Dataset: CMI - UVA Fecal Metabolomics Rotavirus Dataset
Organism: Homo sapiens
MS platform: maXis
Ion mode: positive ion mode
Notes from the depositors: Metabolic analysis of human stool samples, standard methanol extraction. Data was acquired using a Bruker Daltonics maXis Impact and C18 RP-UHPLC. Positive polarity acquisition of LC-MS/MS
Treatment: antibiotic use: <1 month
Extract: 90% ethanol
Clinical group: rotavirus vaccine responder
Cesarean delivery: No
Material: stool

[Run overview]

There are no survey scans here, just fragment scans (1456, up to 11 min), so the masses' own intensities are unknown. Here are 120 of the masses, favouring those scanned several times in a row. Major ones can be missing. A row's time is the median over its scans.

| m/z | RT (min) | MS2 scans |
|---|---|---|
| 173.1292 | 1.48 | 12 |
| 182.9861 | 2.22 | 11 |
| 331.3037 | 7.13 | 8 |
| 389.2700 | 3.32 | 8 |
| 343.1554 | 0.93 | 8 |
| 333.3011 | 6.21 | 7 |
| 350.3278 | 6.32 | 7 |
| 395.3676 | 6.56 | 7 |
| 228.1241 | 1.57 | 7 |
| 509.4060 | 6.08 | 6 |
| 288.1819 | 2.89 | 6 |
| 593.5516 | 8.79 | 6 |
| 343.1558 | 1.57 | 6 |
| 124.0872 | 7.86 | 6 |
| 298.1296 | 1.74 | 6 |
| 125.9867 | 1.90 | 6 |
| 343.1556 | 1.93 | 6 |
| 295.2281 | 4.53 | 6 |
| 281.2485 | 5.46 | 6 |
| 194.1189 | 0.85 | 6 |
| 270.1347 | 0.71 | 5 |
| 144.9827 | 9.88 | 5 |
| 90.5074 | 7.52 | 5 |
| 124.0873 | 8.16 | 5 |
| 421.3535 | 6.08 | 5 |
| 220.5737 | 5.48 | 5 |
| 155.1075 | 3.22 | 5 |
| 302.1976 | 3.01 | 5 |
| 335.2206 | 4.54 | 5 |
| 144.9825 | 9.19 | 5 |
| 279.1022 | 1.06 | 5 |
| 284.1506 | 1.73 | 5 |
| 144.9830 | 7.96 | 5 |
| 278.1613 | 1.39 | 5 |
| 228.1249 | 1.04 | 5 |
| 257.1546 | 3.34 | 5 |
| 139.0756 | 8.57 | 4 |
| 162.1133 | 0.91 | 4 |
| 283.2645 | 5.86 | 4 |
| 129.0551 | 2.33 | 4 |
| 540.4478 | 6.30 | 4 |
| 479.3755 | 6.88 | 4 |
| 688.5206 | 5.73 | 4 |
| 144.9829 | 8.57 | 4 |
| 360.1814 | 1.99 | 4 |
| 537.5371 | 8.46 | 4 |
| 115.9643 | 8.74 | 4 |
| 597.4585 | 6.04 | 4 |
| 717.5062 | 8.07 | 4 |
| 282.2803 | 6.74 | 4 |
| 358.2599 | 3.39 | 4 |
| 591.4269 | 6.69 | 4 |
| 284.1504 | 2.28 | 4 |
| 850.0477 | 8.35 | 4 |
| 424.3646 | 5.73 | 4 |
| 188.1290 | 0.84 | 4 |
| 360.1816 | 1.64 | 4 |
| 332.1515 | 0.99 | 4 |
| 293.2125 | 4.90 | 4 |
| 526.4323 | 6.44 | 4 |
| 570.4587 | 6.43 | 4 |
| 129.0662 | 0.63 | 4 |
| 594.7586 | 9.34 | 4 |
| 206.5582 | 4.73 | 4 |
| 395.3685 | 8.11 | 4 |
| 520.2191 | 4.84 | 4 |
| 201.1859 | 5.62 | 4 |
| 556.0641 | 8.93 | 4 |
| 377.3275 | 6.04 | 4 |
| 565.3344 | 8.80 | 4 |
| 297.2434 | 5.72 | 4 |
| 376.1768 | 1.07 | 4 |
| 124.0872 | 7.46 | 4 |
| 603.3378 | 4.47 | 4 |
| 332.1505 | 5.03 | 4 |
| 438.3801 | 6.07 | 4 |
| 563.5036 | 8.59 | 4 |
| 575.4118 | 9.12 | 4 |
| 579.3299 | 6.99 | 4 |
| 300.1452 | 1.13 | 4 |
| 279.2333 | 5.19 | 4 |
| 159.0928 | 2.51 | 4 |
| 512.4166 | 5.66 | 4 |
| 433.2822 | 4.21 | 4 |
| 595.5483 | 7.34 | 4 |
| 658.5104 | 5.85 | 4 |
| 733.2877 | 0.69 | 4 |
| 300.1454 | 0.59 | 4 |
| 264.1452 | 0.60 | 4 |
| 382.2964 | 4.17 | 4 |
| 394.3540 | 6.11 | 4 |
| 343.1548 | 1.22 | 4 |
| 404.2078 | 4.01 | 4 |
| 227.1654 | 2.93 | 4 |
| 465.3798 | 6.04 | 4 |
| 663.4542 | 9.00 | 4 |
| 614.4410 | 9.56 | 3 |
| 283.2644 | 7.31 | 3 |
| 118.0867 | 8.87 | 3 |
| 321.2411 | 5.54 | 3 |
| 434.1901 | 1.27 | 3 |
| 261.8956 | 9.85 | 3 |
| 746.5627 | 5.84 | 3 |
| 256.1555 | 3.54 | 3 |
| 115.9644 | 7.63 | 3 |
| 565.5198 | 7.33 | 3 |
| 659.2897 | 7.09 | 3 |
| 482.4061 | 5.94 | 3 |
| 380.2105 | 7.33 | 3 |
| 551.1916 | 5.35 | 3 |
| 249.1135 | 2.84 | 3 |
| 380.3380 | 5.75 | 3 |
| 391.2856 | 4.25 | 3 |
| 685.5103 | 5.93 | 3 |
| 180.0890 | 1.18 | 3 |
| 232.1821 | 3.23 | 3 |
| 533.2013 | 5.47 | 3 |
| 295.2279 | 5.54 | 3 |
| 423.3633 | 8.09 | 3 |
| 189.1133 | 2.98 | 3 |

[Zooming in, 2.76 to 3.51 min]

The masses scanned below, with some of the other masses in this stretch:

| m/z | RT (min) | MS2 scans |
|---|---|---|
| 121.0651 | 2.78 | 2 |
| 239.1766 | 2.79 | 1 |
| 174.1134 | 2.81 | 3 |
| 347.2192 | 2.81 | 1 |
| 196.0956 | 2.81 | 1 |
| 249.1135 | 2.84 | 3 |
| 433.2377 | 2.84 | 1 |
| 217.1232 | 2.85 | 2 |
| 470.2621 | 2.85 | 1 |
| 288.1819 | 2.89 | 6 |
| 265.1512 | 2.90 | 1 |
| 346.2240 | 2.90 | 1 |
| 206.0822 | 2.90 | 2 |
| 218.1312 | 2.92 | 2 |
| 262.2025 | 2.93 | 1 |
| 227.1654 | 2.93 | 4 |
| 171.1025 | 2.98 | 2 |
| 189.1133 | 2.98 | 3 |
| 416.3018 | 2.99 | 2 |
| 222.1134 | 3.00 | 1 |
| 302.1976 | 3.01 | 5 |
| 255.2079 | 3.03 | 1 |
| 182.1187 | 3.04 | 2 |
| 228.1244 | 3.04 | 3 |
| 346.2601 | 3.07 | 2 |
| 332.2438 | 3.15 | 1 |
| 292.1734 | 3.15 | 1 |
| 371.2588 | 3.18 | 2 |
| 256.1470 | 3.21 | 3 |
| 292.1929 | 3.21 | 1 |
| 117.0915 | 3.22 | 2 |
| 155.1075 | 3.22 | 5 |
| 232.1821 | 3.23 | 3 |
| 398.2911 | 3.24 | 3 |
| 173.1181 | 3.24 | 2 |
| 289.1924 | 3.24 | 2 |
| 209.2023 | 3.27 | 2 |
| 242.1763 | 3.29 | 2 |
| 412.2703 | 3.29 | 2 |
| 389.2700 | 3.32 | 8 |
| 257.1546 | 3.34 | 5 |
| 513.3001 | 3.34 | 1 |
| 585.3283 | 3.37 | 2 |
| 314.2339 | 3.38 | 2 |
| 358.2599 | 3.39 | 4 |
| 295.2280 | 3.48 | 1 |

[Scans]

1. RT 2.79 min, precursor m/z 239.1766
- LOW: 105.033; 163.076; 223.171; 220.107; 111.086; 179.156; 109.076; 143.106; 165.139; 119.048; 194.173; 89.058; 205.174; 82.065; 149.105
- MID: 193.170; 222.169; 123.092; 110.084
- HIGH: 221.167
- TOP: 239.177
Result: Likely formula C13H22N2O2 ([M+H]+, ion C13H23N2O2+). Confidence 0.92.
Peaks:
  239.177 = precursor
  221.167 = C13H21N2O+ loss of H2O
  193.170 = C12H21N2+ loss of CH2O2
  179.156 = C11H19N2+ loss of C2H4O2
  123.092 = C7H11N2+
  105.033 = C7H5O+

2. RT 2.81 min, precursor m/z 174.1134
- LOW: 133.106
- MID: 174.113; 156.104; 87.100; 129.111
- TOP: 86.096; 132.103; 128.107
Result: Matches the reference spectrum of N-acetyl-l-leucine. Formula C8H15NO3, ion [M+H]+, structure CC(=O)NC(CC(C)C)C(=O)O. Stereochemistry is not determined.
Peaks:
  174.113 = precursor
  156.104 = C8H14NO2+ loss of H2O
  132.103 = C6H14NO2+ loss of C2H2O
  128.107 = C7H14NO+ loss of CH2O2
  86.096 = C5H12N+ loss of C3H4O3

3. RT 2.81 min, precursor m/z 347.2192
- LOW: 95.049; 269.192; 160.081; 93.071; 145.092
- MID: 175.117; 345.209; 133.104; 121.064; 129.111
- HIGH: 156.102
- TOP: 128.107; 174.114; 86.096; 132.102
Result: Elutes with scan 2, and together they fit one molecule, C8H15NO3, as [M+H]+ there and [2M+H]+ here. That would make the ion C16H31N2O6+.
Peaks:
  174.114 = C8H16NO3+
  156.102 = C8H14NO2+
  132.102 = C6H14NO2+
  128.107 = C7H14NO+
  95.049 = C6H7O+
  86.096 = C5H12N+

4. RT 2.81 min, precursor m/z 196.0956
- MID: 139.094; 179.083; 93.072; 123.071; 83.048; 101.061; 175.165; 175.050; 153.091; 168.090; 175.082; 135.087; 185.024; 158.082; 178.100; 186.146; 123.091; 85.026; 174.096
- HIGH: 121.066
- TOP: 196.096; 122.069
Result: Appears at about the same time as scan 2, and together they fit one molecule, C8H15NO3, as [M+H]+ there and [M+Na]+ here. The ion is then C8H15NNaO3+.

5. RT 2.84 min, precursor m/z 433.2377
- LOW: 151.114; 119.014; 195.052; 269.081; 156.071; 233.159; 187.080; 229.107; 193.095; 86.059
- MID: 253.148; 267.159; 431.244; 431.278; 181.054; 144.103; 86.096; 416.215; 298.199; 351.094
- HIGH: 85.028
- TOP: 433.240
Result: Small ions: 86.096 C5H12N+, 86.059 C4H8NO+. Often a marker: 86.096 (leucine or isoleucine immonium); isomers are possible. No formula scored well. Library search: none.

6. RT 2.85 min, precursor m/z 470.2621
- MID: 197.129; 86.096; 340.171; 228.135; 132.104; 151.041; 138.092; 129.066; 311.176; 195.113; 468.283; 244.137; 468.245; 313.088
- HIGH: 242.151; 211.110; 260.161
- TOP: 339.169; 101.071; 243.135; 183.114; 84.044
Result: Likely formula C21H35N5O7 ([M+H]+, ion C21H36N5O7+). Confidence 0.93. Likely class: Polypeptides.
Peaks:
  311.176 = C19H23N2O2+
  260.161 = C11H22N3O4+
  243.135 = C11H19N2O4+
  242.151 = C11H20N3O3+
  228.135 = C10H18N3O3+
  211.110 = C13H13N3+•
  197.129 = C10H17N2O2+
  195.113 = C10H15N2O2+
  183.114 = C9H15N2O2+
  138.092 = C8H12NO+
  129.066 = C5H9N2O2+
  101.071 = C4H9N2O+
  86.096 = C5H12N+

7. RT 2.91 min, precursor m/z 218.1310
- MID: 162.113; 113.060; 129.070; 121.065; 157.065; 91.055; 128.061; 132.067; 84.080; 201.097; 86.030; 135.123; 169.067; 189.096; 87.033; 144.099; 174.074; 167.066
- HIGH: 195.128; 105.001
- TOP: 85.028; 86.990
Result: Small ions: 91.055 C7H7+, 84.080 C5H10N+. No formula scored well. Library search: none.

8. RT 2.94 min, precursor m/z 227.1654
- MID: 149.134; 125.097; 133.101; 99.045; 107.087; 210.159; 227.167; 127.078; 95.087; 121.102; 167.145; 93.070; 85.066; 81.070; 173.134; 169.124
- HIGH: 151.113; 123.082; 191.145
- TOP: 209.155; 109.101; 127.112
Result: Composition C13H23O3+; not identified further. Possibly formed in the source. Confidence 1.00.
Peaks:
  227.167 = precursor
  209.155 = C13H21O2+ loss of H2O
  191.145 = C13H19O+ loss of 2 H2O
  151.113 = C10H15O+ loss of C3H8O2
  133.101 = C10H13+
  127.112 = C8H15O+
  125.097 = C8H13O+
  123.082 = C8H11O+
  121.102 = C9H13+
  109.101 = C8H13+
  107.087 = C8H11+
  99.045 = C5H7O2+
  93.070 = C7H9+
  85.066 = C5H9O+
  81.070 = C6H9+

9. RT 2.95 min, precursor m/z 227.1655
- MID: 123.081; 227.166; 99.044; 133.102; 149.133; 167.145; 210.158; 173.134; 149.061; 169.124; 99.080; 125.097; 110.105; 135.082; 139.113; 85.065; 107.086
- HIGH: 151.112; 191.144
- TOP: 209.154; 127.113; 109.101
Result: Composition C13H23O3+; not identified further. Possibly formed in the source. Confidence 1.00.
Peaks:
  227.166 = precursor
  209.154 = C13H21O2+ loss of H2O
  191.144 = C13H19O+ loss of 2 H2O
  173.134 = C13H17+ loss of 3 H2O
  169.124 = C10H17O2+ loss of C3H6O
  167.145 = C11H19O+ loss of C2H4O2
  151.112 = C10H15O+ loss of C3H8O2
  149.133 = C11H17+ loss of C2H6O3
  139.113 = C9H15O+ loss of C4H8O2
  133.102 = C10H13+
  127.113 = C8H15O+
  125.097 = C8H13O+
  123.081 = C8H11O+
  109.101 = C8H13+
  107.086 = C8H11+
  99.080 = C6H11O+
  99.044 = C5H7O2+
  85.065 = C5H9O+

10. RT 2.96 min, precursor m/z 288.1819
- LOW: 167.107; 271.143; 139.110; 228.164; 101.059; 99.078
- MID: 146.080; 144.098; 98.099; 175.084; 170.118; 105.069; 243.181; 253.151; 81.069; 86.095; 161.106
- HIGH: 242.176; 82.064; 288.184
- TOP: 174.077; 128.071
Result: Likely formula C14H25NO5 ([M+H]+, ion C14H26NO5+). Confidence 0.95.
Peaks:
  288.184 = precursor
  242.176 = C13H24NO3+ loss of CH2O2
  174.077 = C7H12NO4+
  170.118 = C9H16NO2+
  167.107 = C10H15O2+
  128.071 = C6H10NO2+
  82.064 = C5H8N+
  81.069 = C6H9+

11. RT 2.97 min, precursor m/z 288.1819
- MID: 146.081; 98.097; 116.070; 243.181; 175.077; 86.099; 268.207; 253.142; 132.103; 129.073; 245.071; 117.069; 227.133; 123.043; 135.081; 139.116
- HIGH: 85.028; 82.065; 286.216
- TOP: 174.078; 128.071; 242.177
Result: Level 3: CAR 7:1;O | C14H25NO5 | [M+H]+.
Peaks:
  242.177 = C13H24NO3+ loss of CH2O2
  175.077 = C11H11O2+
  174.078 = C7H12NO4+
  146.081 = C6H12NO3+
  135.081 = C9H11O+
  132.103 = C6H14NO2+
  128.071 = C6H10NO2+
  123.043 = C7H7O2+
  116.070 = C5H10NO2+
  98.097 = C6H12N+
  85.028 = C4H5O2+
  82.065 = C5H8N+

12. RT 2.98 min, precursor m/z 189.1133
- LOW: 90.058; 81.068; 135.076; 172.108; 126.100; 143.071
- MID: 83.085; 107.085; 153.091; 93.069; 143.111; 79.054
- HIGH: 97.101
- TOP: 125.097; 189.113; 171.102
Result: C9H16O4, seen as [M+H]+. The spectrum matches Azelaic acid, O=C(O)CCCCCCCC(=O)O (MSI level 2).
Peaks:
  189.113 = precursor
  171.102 = C9H15O3+ loss of H2O
  153.091 = C9H13O2+ loss of 2 H2O
  125.097 = C8H13O+ loss of CH2O2 + H2O
  107.085 = C8H11+
  97.101 = C7H13+ loss of C2H4O4
  93.069 = C7H9+
  83.085 = C6H11+

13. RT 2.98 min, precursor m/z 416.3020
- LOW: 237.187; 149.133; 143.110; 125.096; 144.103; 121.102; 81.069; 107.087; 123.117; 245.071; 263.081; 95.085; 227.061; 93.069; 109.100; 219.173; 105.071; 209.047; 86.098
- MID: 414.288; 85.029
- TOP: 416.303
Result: [M+H]+ of CAR 15:1;O2, C22H41NO6 (rule-based lipid annotation).
Peaks:
  416.303 = precursor
  237.187 = C15H25O2+
  149.133 = C11H17+
  144.103 = C7H14NO2+
  125.096 = C8H13O+
  123.117 = C9H15+
  121.102 = C9H13+
  105.071 = C8H9+
  95.085 = C7H11+
  93.069 = C7H9+
  85.029 = C4H5O2+
  81.069 = C6H9+

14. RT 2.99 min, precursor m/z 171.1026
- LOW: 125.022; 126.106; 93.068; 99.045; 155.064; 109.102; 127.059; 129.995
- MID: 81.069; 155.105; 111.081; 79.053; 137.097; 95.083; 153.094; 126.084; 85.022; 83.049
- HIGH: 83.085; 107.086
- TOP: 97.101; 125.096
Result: Comes out with scan 12, and the two masses fit one molecule, C9H16O4, as [M+H]+ there and [M+H-H2O]+ here. So this ion is probably C9H15O3+.
Peaks:
  125.096 = C8H13O+ loss of CH2O2
  111.081 = C7H11O+ loss of C2H4O2
  107.086 = C8H11+ loss of CH2O2 + H2O
  99.045 = C5H7O2+ loss of C4H8O
  97.101 = C7H13+ loss of C2H2O3
  83.085 = C6H11+ loss of C3H4O3
  83.049 = C5H7O+ loss of C4H8O2
  81.069 = C6H9+ loss of C3H6O3

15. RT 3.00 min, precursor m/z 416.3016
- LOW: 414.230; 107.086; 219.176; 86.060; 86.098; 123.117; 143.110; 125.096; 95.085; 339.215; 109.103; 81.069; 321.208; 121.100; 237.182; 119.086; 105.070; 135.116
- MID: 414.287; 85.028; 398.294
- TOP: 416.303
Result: Ion formula probably C22H42NO6+.

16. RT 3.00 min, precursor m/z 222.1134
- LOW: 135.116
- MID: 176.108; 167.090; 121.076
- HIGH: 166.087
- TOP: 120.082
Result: [M+H]+ of C12H15NO3, probably 3-phenyl-2-(propanoylamino)propanoic acid, CCC(=O)NC(Cc1ccccc1)C(=O)O. Confidence 0.71.
Possible structures for C12H15NO3 [M+H]+ (probability):
  71% 3-phenyl-2-(propanoylamino)propanoic acid, CCC(=O)NC(Cc1ccccc1)C(=O)O
  29% not listed
Peaks:
  176.108 = C11H14NO+ loss of CH2O2
  166.087 = C9H12NO2+ (*NC(Cc1ccccc1)C(=O)O)
  120.082 = C8H10N+ phenylalanine immonium

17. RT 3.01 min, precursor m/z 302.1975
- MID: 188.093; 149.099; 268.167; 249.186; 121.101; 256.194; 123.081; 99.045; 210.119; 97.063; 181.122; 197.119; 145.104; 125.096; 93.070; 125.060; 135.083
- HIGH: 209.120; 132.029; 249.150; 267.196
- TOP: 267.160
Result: Composition C15H28NO5+; not identified further. Confidence 0.98.
Peaks:
  268.167 = C15H24O4+•
  267.160 = C15H23O4+ loss of H2O + NH3
  249.150 = C15H21O3+ loss of 2 H2O + NH3
  197.119 = C14H15N+•
  188.093 = C8H14NO4+
  181.122 = C11H17O2+
  125.096 = C8H13O+
  125.060 = C7H9O2+
  123.081 = C8H11O+
  121.101 = C9H13+
  99.045 = C5H7O2+
  93.070 = C7H9+

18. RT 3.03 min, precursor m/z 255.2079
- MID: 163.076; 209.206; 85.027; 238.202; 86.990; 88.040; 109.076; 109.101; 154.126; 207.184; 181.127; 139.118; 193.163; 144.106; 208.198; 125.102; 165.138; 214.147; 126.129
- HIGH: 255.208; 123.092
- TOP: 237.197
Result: Ion formula probably C14H27N2O2+. Confidence 0.83.
Peaks:
  255.208 = precursor
  237.197 = C14H25N2O+ loss of H2O
  165.138 = C10H17N2+ loss of C4H10O2
  126.129 = C8H16N+
  123.092 = C7H11N2+
  109.101 = C8H13+
  109.076 = C6H9N2+
  88.040 = C3H6NO2+

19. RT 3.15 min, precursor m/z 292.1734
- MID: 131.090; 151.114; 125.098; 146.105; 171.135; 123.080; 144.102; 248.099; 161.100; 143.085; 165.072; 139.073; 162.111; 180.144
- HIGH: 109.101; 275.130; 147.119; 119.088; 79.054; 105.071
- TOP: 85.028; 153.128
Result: Small ions: 109.101 C8H13+, 105.071 C8H9+, 85.028 C4H5O2+, 79.054 C6H7+. No formula scored well. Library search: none.

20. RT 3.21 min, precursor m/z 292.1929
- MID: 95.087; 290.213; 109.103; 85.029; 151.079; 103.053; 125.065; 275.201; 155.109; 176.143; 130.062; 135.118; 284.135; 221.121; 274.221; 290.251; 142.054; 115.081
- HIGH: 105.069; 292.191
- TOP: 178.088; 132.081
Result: Likely formula C17H25NO3 ([M+H]+, ion C17H26NO3+). Confidence 0.83.
Possible structures for C17H25NO3 [M+H]+ (probability):
  14% CC(C)=C(C)CCOCc1ccc(CC(N)C(=O)O)cc1
  86% not listed
Peaks:
  292.191 = precursor
  178.088 = C10H12NO2+
  176.143 = C12H18N+
  135.118 = C10H15+
  132.081 = C9H10N+
  95.087 = C7H11+
  85.029 = C4H5O2+

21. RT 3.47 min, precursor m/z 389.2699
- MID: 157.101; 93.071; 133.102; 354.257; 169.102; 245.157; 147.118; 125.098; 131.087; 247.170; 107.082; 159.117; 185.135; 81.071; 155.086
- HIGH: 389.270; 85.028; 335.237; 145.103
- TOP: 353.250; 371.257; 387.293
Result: Composition C24H37O4+; not identified further. Confidence 0.99.
Peaks:
  389.270 = precursor
  371.257 = C24H35O3+ loss of H2O
  354.257 = C24H34O2+•
  353.250 = C24H33O2+ loss of 2 H2O
  335.237 = C24H31O+ loss of 3 H2O
  247.170 = C16H23O2+
  169.102 = C13H13+
  159.117 = C12H15+
  157.101 = C12H13+
  155.086 = C12H11+
  147.118 = C11H15+
  133.102 = C10H13+
  131.087 = C10H11+
  125.098 = C8H13O+
  93.071 = C7H9+
  85.028 = C4H5O2+
  81.071 = C6H9+

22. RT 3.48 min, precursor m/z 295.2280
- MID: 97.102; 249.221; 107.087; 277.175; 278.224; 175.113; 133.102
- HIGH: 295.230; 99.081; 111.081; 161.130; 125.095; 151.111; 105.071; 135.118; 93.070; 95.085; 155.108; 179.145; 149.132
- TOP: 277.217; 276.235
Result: Composition C18H31O3+; not identified further. Confidence 1.00.
Peaks:
  295.230 = precursor
  277.217 = C18H29O2+ loss of H2O
  249.221 = C17H29O+ loss of CH2O2
  179.145 = C12H19O+
  149.132 = C11H17+
  135.118 = C10H15+
  133.102 = C10H13+
  125.095 = C8H13O+
  111.081 = C7H11O+
  107.087 = C8H11+
  105.071 = C8H9+
  99.081 = C6H11O+
  97.102 = C7H13+
  95.085 = C7H11+
  93.070 = C7H9+

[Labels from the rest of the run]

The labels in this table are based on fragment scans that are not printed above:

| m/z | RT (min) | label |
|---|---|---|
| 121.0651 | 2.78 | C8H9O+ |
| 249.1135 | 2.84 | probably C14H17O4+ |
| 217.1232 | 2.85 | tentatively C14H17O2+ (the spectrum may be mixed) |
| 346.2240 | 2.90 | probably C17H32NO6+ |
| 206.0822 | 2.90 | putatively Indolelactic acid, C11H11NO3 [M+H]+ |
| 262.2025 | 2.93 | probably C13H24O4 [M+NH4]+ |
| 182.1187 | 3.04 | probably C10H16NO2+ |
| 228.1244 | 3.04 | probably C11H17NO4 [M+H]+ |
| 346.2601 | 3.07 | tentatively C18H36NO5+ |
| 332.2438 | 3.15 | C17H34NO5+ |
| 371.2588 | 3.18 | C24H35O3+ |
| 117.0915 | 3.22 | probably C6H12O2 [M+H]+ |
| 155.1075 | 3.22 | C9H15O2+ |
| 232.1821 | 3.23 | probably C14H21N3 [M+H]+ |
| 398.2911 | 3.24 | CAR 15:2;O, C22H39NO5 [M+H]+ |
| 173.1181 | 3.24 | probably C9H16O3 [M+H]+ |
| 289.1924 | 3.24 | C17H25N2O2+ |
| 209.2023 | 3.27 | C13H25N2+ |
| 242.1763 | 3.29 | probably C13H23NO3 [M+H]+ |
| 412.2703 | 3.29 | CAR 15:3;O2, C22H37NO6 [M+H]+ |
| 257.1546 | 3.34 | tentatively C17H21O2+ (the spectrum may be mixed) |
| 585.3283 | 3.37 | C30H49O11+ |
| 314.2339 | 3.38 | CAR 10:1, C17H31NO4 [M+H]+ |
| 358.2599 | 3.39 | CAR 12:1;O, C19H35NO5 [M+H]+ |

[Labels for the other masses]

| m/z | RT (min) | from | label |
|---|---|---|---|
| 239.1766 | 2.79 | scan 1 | probably C13H22N2O2 [M+H]+ |
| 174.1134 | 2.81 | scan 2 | putatively N-acetyl-l-leucine or an isomer, C8H15NO3 [M+H]+ |
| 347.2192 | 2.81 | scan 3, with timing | probably [2M+H]+ of the molecule that gives 174.1134 (putatively N-acetyl-l-leucine or an isomer) |
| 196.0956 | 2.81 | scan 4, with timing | probably [M+Na]+ of the molecule that gives 174.1134 (putatively N-acetyl-l-leucine or an isomer) |
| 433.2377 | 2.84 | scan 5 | not assigned |
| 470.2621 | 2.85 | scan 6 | probably C21H35N5O7 [M+H]+ |
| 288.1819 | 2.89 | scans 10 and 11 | CAR 7:1;O, C14H25NO5 [M+H]+ |
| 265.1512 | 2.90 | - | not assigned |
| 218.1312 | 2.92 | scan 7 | not assigned |
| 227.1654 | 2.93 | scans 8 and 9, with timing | probably [M+H-H2O]+ of the molecule that gives 262.2025 (C13H24O4) |
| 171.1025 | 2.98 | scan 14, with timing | probably [M+H-H2O]+ of the molecule that gives 189.1133 (putatively Azelaic acid) |
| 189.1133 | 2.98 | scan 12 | putatively Azelaic acid, C9H16O4 [M+H]+ |
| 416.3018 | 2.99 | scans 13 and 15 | CAR 15:1;O2, C22H41NO6 [M+H]+ |
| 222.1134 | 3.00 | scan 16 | likely 3-phenyl-2-(propanoylamino)propanoic acid, C12H15NO3 [M+H]+ |
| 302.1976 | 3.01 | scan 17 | C15H28NO5+ |
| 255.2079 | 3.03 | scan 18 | tentatively C14H27N2O2+ |
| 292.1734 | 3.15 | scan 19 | not assigned |
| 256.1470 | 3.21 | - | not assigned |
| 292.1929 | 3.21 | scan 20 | probably C17H25NO3 [M+H]+ |
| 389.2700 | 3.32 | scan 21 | C24H37O4+ |
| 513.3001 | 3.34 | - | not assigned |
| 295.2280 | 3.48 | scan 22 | C18H31O3+ |

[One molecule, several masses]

- At 2.81 min, 3 masses probably come from one molecule, putatively N-acetyl-l-leucine or an isomer (C8H15NO3): 174.1134 [M+H]+, 196.0956 [M+Na]+ and 347.2192 [2M+H]+.
- At 2.93 min, 2 masses probably come from one molecule, C13H24O4: 262.2025 [M+NH4]+ and 227.1654 [M+H-H2O]+.
- At 2.98 min, 2 masses probably come from one molecule, putatively Azelaic acid (C9H16O4): 189.1133 [M+H]+ and 171.1025 [M+H-H2O]+.